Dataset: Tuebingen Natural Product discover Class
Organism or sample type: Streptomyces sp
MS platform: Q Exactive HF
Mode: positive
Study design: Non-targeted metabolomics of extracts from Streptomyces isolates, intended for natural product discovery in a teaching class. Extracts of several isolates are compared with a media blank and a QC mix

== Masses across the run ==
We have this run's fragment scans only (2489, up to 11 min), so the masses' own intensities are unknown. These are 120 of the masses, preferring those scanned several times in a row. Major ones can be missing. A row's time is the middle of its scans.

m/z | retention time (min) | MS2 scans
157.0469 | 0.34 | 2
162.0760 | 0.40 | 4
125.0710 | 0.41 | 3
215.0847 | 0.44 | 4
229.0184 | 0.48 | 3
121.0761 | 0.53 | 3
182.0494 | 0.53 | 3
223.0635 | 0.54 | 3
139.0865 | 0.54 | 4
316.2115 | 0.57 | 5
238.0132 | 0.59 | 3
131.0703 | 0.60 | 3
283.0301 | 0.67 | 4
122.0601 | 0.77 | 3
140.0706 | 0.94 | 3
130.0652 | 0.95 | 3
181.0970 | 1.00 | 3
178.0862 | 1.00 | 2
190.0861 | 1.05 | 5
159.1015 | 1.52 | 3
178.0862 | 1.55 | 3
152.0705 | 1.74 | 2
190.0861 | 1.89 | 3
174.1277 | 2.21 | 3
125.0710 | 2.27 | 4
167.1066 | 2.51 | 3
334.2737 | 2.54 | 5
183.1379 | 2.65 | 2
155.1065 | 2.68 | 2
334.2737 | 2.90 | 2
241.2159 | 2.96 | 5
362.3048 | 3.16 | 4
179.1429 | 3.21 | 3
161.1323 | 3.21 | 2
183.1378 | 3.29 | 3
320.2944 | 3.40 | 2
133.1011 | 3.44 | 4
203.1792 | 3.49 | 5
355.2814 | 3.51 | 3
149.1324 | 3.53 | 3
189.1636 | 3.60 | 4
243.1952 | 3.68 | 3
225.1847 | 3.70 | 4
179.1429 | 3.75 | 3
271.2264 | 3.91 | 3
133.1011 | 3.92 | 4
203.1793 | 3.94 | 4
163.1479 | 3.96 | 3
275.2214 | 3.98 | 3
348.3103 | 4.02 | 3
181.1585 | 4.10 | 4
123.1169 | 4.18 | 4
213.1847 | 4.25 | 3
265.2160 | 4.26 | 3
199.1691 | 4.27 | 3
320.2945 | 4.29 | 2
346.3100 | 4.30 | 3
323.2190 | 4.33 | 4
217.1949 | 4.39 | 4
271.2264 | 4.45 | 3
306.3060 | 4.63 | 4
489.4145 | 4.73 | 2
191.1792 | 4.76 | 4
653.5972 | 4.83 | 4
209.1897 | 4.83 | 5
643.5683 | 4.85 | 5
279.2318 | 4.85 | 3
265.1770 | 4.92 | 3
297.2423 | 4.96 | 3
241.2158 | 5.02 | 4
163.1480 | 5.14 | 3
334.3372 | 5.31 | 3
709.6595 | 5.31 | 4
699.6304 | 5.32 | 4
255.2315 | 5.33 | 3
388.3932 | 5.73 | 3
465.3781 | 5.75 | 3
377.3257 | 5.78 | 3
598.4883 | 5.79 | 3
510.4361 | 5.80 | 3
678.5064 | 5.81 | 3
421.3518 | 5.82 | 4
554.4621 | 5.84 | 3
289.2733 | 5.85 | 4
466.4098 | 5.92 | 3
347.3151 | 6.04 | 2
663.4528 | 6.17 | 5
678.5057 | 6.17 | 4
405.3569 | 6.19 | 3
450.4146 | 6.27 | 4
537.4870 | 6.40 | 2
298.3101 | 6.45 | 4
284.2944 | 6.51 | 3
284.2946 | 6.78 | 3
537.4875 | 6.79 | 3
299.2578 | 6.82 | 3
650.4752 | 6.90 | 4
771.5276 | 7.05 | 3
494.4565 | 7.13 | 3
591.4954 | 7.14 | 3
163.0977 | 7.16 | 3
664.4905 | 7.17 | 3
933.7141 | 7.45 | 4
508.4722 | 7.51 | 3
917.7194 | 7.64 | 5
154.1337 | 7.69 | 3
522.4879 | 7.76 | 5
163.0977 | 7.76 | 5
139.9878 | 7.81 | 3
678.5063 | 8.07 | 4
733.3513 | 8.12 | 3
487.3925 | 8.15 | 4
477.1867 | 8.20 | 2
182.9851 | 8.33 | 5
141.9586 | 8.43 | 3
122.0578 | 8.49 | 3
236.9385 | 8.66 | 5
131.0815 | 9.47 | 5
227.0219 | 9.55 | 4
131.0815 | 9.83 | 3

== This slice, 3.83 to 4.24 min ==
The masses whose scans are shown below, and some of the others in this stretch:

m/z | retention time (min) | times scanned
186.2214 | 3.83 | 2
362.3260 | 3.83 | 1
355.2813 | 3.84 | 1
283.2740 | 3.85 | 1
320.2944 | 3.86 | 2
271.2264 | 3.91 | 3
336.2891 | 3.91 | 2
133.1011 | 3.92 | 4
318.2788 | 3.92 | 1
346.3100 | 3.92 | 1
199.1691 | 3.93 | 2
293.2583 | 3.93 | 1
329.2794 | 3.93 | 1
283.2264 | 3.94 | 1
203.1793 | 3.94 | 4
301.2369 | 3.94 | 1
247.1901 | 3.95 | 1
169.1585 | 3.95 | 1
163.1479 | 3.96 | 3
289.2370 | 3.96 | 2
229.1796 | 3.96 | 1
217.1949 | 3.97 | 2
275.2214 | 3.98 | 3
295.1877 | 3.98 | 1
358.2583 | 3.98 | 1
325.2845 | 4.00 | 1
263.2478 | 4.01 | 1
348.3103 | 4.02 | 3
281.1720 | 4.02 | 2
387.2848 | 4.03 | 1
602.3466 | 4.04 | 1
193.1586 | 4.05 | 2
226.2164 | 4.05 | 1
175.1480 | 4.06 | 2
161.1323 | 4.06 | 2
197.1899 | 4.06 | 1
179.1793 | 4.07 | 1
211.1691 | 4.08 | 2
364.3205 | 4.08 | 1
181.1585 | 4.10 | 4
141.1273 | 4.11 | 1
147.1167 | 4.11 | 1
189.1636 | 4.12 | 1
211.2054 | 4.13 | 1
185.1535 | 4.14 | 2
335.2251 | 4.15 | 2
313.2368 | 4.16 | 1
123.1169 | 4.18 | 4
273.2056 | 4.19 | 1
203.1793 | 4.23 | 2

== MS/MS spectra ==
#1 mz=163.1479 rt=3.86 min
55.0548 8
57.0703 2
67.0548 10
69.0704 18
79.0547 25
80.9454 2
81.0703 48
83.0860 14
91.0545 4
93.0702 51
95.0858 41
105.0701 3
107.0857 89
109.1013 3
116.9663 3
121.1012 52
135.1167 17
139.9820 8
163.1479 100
Ion formula C12H19+; adduct and structure open. Possibly formed in the source.
Fragment ions: 55.0548 C4H7+; 67.0548 C5H7+; 69.0704 C5H9+; 79.0547 C6H7+; 81.0703 C6H9+; 83.0860 C6H11+; 91.0545 C7H7+; 93.0702 C7H9+; 95.0858 C7H11+; 107.0857 C8H11+; 121.1012 C9H13+; 135.1167 C10H15+; 163.1479 C12H19+ (precursor)

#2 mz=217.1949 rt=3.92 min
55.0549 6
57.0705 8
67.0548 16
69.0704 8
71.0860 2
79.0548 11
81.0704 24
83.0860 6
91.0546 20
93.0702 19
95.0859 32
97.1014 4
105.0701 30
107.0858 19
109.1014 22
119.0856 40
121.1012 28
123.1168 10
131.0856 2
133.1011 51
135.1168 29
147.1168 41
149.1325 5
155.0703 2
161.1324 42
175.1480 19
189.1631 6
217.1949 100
Ion formula C16H25+; adduct and structure open.
Fragment ions: 55.0549 C4H7+; 57.0705 C4H9+; 67.0548 C5H7+; 69.0704 C5H9+; 71.0860 C5H11+; 79.0548 C6H7+; 81.0704 C6H9+; 83.0860 C6H11+; 91.0546 C7H7+; 93.0702 C7H9+; 95.0859 C7H11+; 97.1014 C7H13+; 105.0701 C8H9+; 107.0858 C8H11+; 109.1014 C8H13+; 119.0856 C9H11+; 121.1012 C9H13+; 123.1168 C9H15+; 131.0856 C10H11+; 133.1011 C10H13+; 135.1168 C10H15+; 147.1168 C11H15+; 149.1325 C11H17+; 161.1324 C12H17+; 175.1480 C13H19+; 217.1949 C16H25+ (precursor)

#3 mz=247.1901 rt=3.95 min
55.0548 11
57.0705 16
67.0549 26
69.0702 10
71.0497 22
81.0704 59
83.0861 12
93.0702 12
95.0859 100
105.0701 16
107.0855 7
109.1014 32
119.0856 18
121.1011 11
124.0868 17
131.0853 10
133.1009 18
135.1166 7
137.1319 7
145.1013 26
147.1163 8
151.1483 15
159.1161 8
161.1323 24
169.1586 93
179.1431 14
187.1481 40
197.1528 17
Likely formula C13H26O4 ([M+H]+, ion C13H27O4+).
Fragment ions: 55.0548 C4H7+; 57.0705 C4H9+; 67.0549 C5H7+; 69.0702 C5H9+; 71.0497 C4H7O+; 81.0704 C6H9+; 83.0861 C6H11+; 93.0702 C7H9+; 95.0859 C7H11+; 105.0701 C8H9+; 107.0855 C8H11+; 109.1014 C8H13+; 119.0856 C9H11+; 121.1011 C9H13+; 131.0853 C10H11+; 133.1009 C10H13+; 135.1166 C10H15+; 137.1319 C10H17+; 145.1013 C11H13+; 147.1163 C11H15+; 151.1483 C11H19+; 161.1323 C12H17+; 169.1586 C11H21O+; 179.1431 C12H19O+

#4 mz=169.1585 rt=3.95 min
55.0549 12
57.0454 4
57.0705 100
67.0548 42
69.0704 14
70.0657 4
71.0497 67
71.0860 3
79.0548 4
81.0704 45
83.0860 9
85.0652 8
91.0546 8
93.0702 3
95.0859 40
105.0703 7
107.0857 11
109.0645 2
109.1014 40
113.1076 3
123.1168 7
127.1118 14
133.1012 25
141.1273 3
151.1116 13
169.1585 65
Ion formula C11H21O+; adduct and structure open. Possibly formed in the source.
Fragment ions: 55.0549 C4H7+; 57.0705 C4H9+; 67.0548 C5H7+; 69.0704 C5H9+; 71.0497 C4H7O+; 79.0548 C6H7+; 81.0704 C6H9+; 83.0860 C6H11+; 85.0652 C5H9O+; 95.0859 C7H11+; 107.0857 C8H11+; 109.1014 C8H13+; 123.1168 C9H15+; 127.1118 C8H15O+; 169.1585 C11H21O+ (precursor)

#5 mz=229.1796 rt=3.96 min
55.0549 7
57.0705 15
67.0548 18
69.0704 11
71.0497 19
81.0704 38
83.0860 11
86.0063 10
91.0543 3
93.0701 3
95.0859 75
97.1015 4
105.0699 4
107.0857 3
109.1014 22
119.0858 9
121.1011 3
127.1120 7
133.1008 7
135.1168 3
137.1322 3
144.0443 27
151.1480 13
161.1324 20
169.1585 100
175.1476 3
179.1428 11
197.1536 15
Comes out with scan 3, and together they fit one molecule, C13H26O4, as [M+H]+ there and [M+H-H2O]+ here. That would make the ion C13H25O3+.
Fragment ions: 55.0549 C4H7+; 57.0705 C4H9+; 67.0548 C5H7+; 69.0704 C5H9+; 71.0497 C4H7O+; 81.0704 C6H9+; 83.0860 C6H11+; 95.0859 C7H11+; 97.1015 C7H13+; 105.0699 C8H9+; 109.1014 C8H13+; 119.0858 C9H11+; 127.1120 C8H15O+; 133.1008 C10H13+; 151.1480 C11H19+; 161.1324 C12H17+; 169.1585 C11H21O+; 179.1428 C12H19O+; 197.1536 C12H21O2+
Possible structures for C13H24O3 [M+H]+ (probability): Methyl 5-oxododecanoate, CCCCCCCC(=O)CCCC(=O)OC, p=29%; methyl 8-oxododecanoate, CCCCC(=O)CCCCCCC(=O)OC, p=4%; not listed, p=67%

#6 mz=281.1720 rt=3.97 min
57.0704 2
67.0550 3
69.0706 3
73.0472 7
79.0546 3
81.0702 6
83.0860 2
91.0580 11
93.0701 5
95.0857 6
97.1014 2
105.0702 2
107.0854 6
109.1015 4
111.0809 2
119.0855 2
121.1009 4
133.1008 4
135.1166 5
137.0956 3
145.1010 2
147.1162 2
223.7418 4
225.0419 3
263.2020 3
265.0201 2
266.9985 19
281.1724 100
Likely siloxane background ion.

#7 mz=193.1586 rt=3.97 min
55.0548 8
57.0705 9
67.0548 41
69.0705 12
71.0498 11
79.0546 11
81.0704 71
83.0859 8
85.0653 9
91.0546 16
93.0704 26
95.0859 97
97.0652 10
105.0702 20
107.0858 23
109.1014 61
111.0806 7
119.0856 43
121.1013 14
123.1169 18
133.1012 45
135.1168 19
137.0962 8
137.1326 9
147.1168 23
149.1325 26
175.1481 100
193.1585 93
Ion formula C13H21O+; adduct and structure open.
Fragment ions: 55.0548 C4H7+; 57.0705 C4H9+; 67.0548 C5H7+; 69.0705 C5H9+; 71.0498 C4H7O+; 79.0546 C6H7+; 81.0704 C6H9+; 83.0859 C6H11+; 85.0653 C5H9O+; 91.0546 C7H7+; 93.0704 C7H9+; 95.0859 C7H11+; 97.0652 C6H9O+; 105.0702 C8H9+; 107.0858 C8H11+; 109.1014 C8H13+; 111.0806 C7H11O+; 119.0856 C9H11+; 121.1013 C9H13+; 123.1169 C9H15+; 133.1012 C10H13+; 135.1168 C10H15+; 137.0962 C9H13O+; 137.1326 C10H17+; 147.1168 C11H15+; 149.1325 C11H17+; 175.1481 C13H19+; 193.1585 C13H21O+ (precursor)

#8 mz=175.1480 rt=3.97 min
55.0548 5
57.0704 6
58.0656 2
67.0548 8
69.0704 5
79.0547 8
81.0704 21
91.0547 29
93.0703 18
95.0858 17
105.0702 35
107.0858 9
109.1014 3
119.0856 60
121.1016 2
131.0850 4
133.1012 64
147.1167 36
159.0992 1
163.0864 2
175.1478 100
Ion formula C13H19+; adduct and structure open.
Fragment ions: 55.0548 C4H7+; 57.0704 C4H9+; 67.0548 C5H7+; 69.0704 C5H9+; 79.0547 C6H7+; 81.0704 C6H9+; 91.0547 C7H7+; 93.0703 C7H9+; 95.0858 C7H11+; 105.0702 C8H9+; 107.0858 C8H11+; 109.1014 C8H13+; 119.0856 C9H11+; 131.0850 C10H11+; 133.1012 C10H13+; 147.1167 C11H15+; 175.1478 C13H19+ (precursor)

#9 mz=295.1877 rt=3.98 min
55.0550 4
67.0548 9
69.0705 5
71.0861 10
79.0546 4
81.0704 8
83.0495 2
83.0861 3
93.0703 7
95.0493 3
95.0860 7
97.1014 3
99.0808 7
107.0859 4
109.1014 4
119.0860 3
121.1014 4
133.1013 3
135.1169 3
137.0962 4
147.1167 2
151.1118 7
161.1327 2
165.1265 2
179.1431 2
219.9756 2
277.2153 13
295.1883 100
Low-mass fragments fit 109.1014 C8H13+, 99.0808 C6H11O+, 97.1014 C7H13+, 95.0860 C7H11+, 95.0493 C6H7O+, 93.0703 C7H9+, 83.0861 C6H11+, 83.0495 C5H7O+, 81.0704 C6H9+, 79.0546 C6H7+, 71.0861 C5H11+, 69.0705 C5H9+, 67.0548 C5H7+. Formula: undetermined. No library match.

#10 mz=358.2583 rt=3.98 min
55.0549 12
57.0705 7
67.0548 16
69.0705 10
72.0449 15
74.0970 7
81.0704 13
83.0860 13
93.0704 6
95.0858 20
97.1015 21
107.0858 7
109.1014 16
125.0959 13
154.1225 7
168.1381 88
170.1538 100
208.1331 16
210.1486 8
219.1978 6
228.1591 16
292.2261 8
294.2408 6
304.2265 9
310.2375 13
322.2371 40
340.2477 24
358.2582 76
Ion formula C19H36NO5+; adduct and structure open.
Fragment ions: 55.0549 C4H7+; 57.0705 C4H9+; 67.0548 C5H7+; 69.0705 C5H9+; 72.0449 C3H6NO+; 74.0970 C4H12N+; 81.0704 C6H9+; 83.0860 C6H11+; 93.0704 C7H9+; 95.0858 C7H11+; 97.1015 C7H13+; 107.0858 C8H11+; 109.1014 C8H13+; 125.0959 C8H13O+; 154.1225 C9H16NO+; 168.1381 C10H18NO+; 170.1538 C10H20NO+; 210.1486 C12H20NO2+; 228.1591 C12H22NO3+; 310.2375 C18H32NO3+; 358.2582 C19H36NO5+ (precursor)

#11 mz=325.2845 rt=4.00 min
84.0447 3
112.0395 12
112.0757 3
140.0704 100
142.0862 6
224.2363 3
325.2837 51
Candidate ion formulas, none certain: C19H37N2O2+, score 0.83. Assuming C19H37N2O2+: peaks explained: 142.0862 C7H12NO2+, 140.0704 C7H10NO2+, 112.0395 C5H6NO2+. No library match.

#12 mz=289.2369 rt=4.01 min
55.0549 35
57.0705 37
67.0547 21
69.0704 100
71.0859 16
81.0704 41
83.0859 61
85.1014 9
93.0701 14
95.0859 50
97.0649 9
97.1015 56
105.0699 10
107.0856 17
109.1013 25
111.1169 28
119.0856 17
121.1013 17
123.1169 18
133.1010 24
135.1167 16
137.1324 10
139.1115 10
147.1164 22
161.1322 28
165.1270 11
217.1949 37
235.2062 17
Likely formula C16H32O4 ([M+H]+, ion C16H33O4+).
Fragment ions: 55.0549 C4H7+; 57.0705 C4H9+; 67.0547 C5H7+; 69.0704 C5H9+; 71.0859 C5H11+; 81.0704 C6H9+; 83.0859 C6H11+; 85.1014 C6H13+; 93.0701 C7H9+; 95.0859 C7H11+; 97.0649 C6H9O+; 97.1015 C7H13+; 105.0699 C8H9+; 107.0856 C8H11+; 109.1013 C8H13+; 111.1169 C8H15+; 119.0856 C9H11+; 121.1013 C9H13+; 123.1169 C9H15+; 133.1010 C10H13+; 135.1167 C10H15+; 137.1324 C10H17+; 139.1115 C9H15O+; 147.1164 C11H15+; 217.1949 C16H25+; 235.2062 C16H27O+
Possible structures for C16H32O4 [M+H]+ (probability): 10,16-dihydroxyhexadecanoic acid, O=C(O)CCCCCCCCC(O)CCCCCCO, p=13%; 9,16-dihydroxy-palmitic acid, O=C(O)CCCCCCCC(O)CCCCCCCO, p=5%; 11,16-dihydroxyhexadecanoic acid, O=C(O)CCCCCCCCCC(O)CCCCCO, p=3%; not listed, p=79%

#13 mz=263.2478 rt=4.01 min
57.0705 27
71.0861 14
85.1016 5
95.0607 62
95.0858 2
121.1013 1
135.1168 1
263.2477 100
Ion formula C17H31N2+; adduct and structure open.
Fragment ions: 57.0705 C4H9+; 71.0861 C5H11+; 85.1016 C6H13+; 95.0607 C5H7N2+; 263.2477 C17H31N2+ (precursor)

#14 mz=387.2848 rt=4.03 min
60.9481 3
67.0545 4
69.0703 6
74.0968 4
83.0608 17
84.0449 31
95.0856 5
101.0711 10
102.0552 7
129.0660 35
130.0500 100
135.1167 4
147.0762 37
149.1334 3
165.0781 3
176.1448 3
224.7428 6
Likely formula C20H38N2O5 ([M+H]+, ion C20H39N2O5+).
Fragment ions: 67.0545 C5H7+; 69.0703 C5H9+; 74.0968 C4H12N+; 83.0608 C4H7N2+; 84.0449 C4H6NO+; 95.0856 C7H11+; 101.0711 C4H9N2O+; 102.0552 C4H8NO2+; 129.0660 C5H9N2O2+; 130.0500 C5H8NO3+; 147.0762 C5H11N2O3+

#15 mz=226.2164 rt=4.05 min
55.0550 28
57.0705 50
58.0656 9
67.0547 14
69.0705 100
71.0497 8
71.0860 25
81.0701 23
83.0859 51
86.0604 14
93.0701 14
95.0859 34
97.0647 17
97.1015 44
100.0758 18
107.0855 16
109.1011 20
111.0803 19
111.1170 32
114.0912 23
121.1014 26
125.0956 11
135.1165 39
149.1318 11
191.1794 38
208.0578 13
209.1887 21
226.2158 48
Ion formula C14H28NO+; adduct and structure open.
Fragment ions: 55.0550 C4H7+; 57.0705 C4H9+; 58.0656 C3H8N+; 67.0547 C5H7+; 69.0705 C5H9+; 71.0497 C4H7O+; 71.0860 C5H11+; 81.0701 C6H9+; 83.0859 C6H11+; 86.0604 C4H8NO+; 93.0701 C7H9+; 95.0859 C7H11+; 97.0647 C6H9O+; 97.1015 C7H13+; 100.0758 C5H10NO+; 107.0855 C8H11+; 109.1011 C8H13+; 111.0803 C7H11O+; 111.1170 C8H15+; 114.0912 C6H12NO+; 121.1014 C9H13+; 125.0956 C8H13O+; 191.1794 C14H23+; 226.2158 C14H28NO+ (precursor)

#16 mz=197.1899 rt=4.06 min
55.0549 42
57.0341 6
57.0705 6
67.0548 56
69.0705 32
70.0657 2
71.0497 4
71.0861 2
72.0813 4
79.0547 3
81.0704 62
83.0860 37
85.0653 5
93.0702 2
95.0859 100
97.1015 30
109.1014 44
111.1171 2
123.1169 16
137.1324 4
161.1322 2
Ion formula C13H25O+; adduct and structure open.
Fragment ions: 55.0549 C4H7+; 57.0341 C3H5O+; 57.0705 C4H9+; 67.0548 C5H7+; 69.0705 C5H9+; 71.0497 C4H7O+; 81.0704 C6H9+; 83.0860 C6H11+; 85.0653 C5H9O+; 95.0859 C7H11+; 97.1015 C7H13+; 109.1014 C8H13+; 123.1169 C9H15+

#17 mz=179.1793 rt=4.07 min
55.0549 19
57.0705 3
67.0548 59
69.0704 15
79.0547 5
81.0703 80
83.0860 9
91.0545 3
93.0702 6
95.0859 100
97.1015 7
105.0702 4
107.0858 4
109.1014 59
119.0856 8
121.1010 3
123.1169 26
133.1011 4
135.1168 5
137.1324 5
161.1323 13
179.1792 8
Ion formula C13H23+; adduct and structure open.
Fragment ions: 55.0549 C4H7+; 67.0548 C5H7+; 69.0704 C5H9+; 79.0547 C6H7+; 81.0703 C6H9+; 83.0860 C6H11+; 93.0702 C7H9+; 95.0859 C7H11+; 97.1015 C7H13+; 109.1014 C8H13+; 123.1169 C9H15+; 135.1168 C10H15+; 137.1324 C10H17+; 179.1792 C13H23+ (precursor)

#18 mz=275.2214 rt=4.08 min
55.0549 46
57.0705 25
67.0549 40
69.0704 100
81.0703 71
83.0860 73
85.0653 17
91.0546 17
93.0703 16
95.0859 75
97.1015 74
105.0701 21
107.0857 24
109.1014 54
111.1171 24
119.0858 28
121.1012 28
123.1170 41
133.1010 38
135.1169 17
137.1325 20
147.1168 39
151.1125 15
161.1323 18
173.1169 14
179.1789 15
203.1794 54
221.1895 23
Level 3: related to the [M+H]+ ion of 12-Hydroxy lauric acid, O=C(O)CCCCCCCCCCCO, with +C3H6O (+58.0419 Da). (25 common, 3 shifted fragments) That gives C15H30O4 ([M+H]+). The formula is firmer than the structure.
Fragment ions: 55.0549 C4H7+; 57.0705 C4H9+; 67.0549 C5H7+; 69.0704 C5H9+; 81.0703 C6H9+; 83.0860 C6H11+; 85.0653 C5H9O+; 93.0703 C7H9+; 95.0859 C7H11+; 97.1015 C7H13+; 107.0857 C8H11+; 109.1014 C8H13+; 111.1171 C8H15+; 121.1012 C9H13+; 123.1170 C9H15+; 135.1169 C10H15+; 151.1125 C10H15O+; 173.1169 C9H17O3+; 221.1895 C15H25O+

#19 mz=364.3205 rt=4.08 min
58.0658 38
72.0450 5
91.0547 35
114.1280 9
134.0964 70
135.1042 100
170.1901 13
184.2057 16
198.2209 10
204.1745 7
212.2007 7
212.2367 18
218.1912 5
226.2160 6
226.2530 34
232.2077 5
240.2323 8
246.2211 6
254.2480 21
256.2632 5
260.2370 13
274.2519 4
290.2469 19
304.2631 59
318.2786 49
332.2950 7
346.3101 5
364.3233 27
Likely formula C23H42NO2 ([M]+, ion C23H42NO2+).
Fragment ions: 58.0658 C3H8N+; 72.0450 C3H6NO+; 91.0547 C7H7+; 114.1280 C7H16N+; 134.0964 C9H12N+; 135.1042 C9H13N+•; 170.1901 C11H24N+; 184.2057 C12H26N+; 204.1745 C14H22N+; 212.2007 C13H26NO+; 218.1912 C15H24N+; 226.2530 C15H32N+; 240.2323 C15H30NO+; 254.2480 C16H32NO+; 256.2632 C16H34NO+; 260.2370 C18H30N+; 332.2950 C22H38NO+; 364.3233 C23H42NO2+ (precursor)
Possible structures for C23H42NO2 [M]+ (probability): C[N+](C)(CCCCCCCCCCCCC(O)CO)Cc1ccccc1 (in silico), p=8%; benzoxonium chloride, CCCCCCCCCCCC[N+](CCO)(CCO)Cc1ccccc1, p=7%; not listed, p=85%

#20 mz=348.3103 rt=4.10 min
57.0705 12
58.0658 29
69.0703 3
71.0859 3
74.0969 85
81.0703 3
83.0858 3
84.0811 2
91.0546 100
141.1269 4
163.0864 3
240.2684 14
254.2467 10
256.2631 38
Ion formula probably C19H42NO4+. The call may need more than this one scan.
Fragment ions: 57.0705 C4H9+; 91.0546 C7H7+; 240.2684 C16H34N+; 256.2631 C16H34NO+

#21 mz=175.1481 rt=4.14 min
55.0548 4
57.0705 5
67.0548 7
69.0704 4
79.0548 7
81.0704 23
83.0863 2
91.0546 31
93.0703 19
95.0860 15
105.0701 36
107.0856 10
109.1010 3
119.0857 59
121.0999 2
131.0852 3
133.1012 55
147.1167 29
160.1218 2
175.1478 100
Ion formula C13H19+; adduct and structure open.
Fragment ions: 55.0548 C4H7+; 57.0705 C4H9+; 67.0548 C5H7+; 69.0704 C5H9+; 79.0548 C6H7+; 81.0704 C6H9+; 91.0546 C7H7+; 93.0703 C7H9+; 95.0860 C7H11+; 105.0701 C8H9+; 107.0856 C8H11+; 109.1010 C8H13+; 119.0857 C9H11+; 131.0852 C10H11+; 133.1012 C10H13+; 147.1167 C11H15+; 175.1478 C13H19+ (precursor)

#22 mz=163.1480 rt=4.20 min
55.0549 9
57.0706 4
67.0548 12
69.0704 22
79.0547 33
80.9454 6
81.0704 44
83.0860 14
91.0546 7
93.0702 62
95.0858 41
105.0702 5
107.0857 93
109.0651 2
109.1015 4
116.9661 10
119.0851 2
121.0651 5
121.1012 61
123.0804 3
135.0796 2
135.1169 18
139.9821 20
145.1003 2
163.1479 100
Ion formula C12H19+; adduct and structure open. Possibly formed in the source.
Fragment ions: 55.0549 C4H7+; 57.0706 C4H9+; 67.0548 C5H7+; 69.0704 C5H9+; 79.0547 C6H7+; 81.0704 C6H9+; 83.0860 C6H11+; 91.0546 C7H7+; 93.0702 C7H9+; 95.0858 C7H11+; 105.0702 C8H9+; 107.0857 C8H11+; 121.1012 C9H13+; 135.1169 C10H15+; 163.1479 C12H19+ (precursor)

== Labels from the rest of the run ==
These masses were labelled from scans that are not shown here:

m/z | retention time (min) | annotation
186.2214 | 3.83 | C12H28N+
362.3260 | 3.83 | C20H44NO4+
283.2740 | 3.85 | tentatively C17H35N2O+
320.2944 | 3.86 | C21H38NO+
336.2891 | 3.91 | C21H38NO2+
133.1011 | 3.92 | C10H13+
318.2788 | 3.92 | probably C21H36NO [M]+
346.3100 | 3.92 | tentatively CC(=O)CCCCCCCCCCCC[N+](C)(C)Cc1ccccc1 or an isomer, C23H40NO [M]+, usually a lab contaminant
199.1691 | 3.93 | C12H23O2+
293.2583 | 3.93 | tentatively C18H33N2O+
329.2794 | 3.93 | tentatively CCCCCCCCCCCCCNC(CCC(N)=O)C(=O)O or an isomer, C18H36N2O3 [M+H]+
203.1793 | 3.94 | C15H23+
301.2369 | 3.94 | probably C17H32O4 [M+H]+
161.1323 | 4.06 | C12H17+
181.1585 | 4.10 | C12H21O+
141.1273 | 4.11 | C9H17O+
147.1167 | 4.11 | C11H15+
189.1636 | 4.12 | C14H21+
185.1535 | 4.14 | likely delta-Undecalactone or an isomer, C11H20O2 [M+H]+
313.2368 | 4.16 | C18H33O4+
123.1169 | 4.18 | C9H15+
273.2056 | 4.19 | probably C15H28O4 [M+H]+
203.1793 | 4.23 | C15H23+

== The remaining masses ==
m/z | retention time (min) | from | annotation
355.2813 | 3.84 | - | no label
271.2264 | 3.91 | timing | probably [M+H-H2O]+ of the molecule that gives 289.2370 (C16H32O4)
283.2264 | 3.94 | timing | probably [M+H-H2O]+ of the molecule that gives 301.2369 (C17H32O4)
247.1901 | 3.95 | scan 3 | probably C13H26O4 [M+H]+
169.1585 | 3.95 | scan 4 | C11H21O+
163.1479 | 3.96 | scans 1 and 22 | C12H19+
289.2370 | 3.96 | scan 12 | probably C16H32O4 [M+H]+
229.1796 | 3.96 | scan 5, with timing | probably [M+H-H2O]+ of the molecule that gives 247.1901 (C13H26O4)
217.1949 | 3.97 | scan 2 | C16H25+
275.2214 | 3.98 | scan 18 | probably C15H30O4 [M+H]+
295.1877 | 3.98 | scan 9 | no label
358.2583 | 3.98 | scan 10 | C19H36NO5+
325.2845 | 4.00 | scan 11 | no label
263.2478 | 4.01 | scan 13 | C17H31N2+
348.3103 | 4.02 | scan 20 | tentatively C19H42NO4+
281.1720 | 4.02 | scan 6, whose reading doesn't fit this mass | no label
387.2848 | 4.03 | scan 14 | probably C20H38N2O5 [M+H]+
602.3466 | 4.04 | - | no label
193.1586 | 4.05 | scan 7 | C13H21O+
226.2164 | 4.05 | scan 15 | C14H28NO+
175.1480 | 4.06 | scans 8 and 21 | C13H19+
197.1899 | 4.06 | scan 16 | C13H25O+
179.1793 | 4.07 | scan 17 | C13H23+
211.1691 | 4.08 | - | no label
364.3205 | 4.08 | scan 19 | probably C23H42NO2 [M]+
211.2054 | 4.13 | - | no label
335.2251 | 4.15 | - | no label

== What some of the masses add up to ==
- At 3.94 min, 2 masses probably come from one molecule, C17H32O4: 301.2369 [M+H]+ and 283.2264 [M+H-H2O]+.
- At 3.95 min, 2 masses probably come from one molecule, C13H26O4: 247.1901 [M+H]+ and 229.1796 [M+H-H2O]+.
- At 3.96 min, 2 masses probably come from one molecule, C16H32O4: 289.2370 [M+H]+ and 271.2264 [M+H-H2O]+.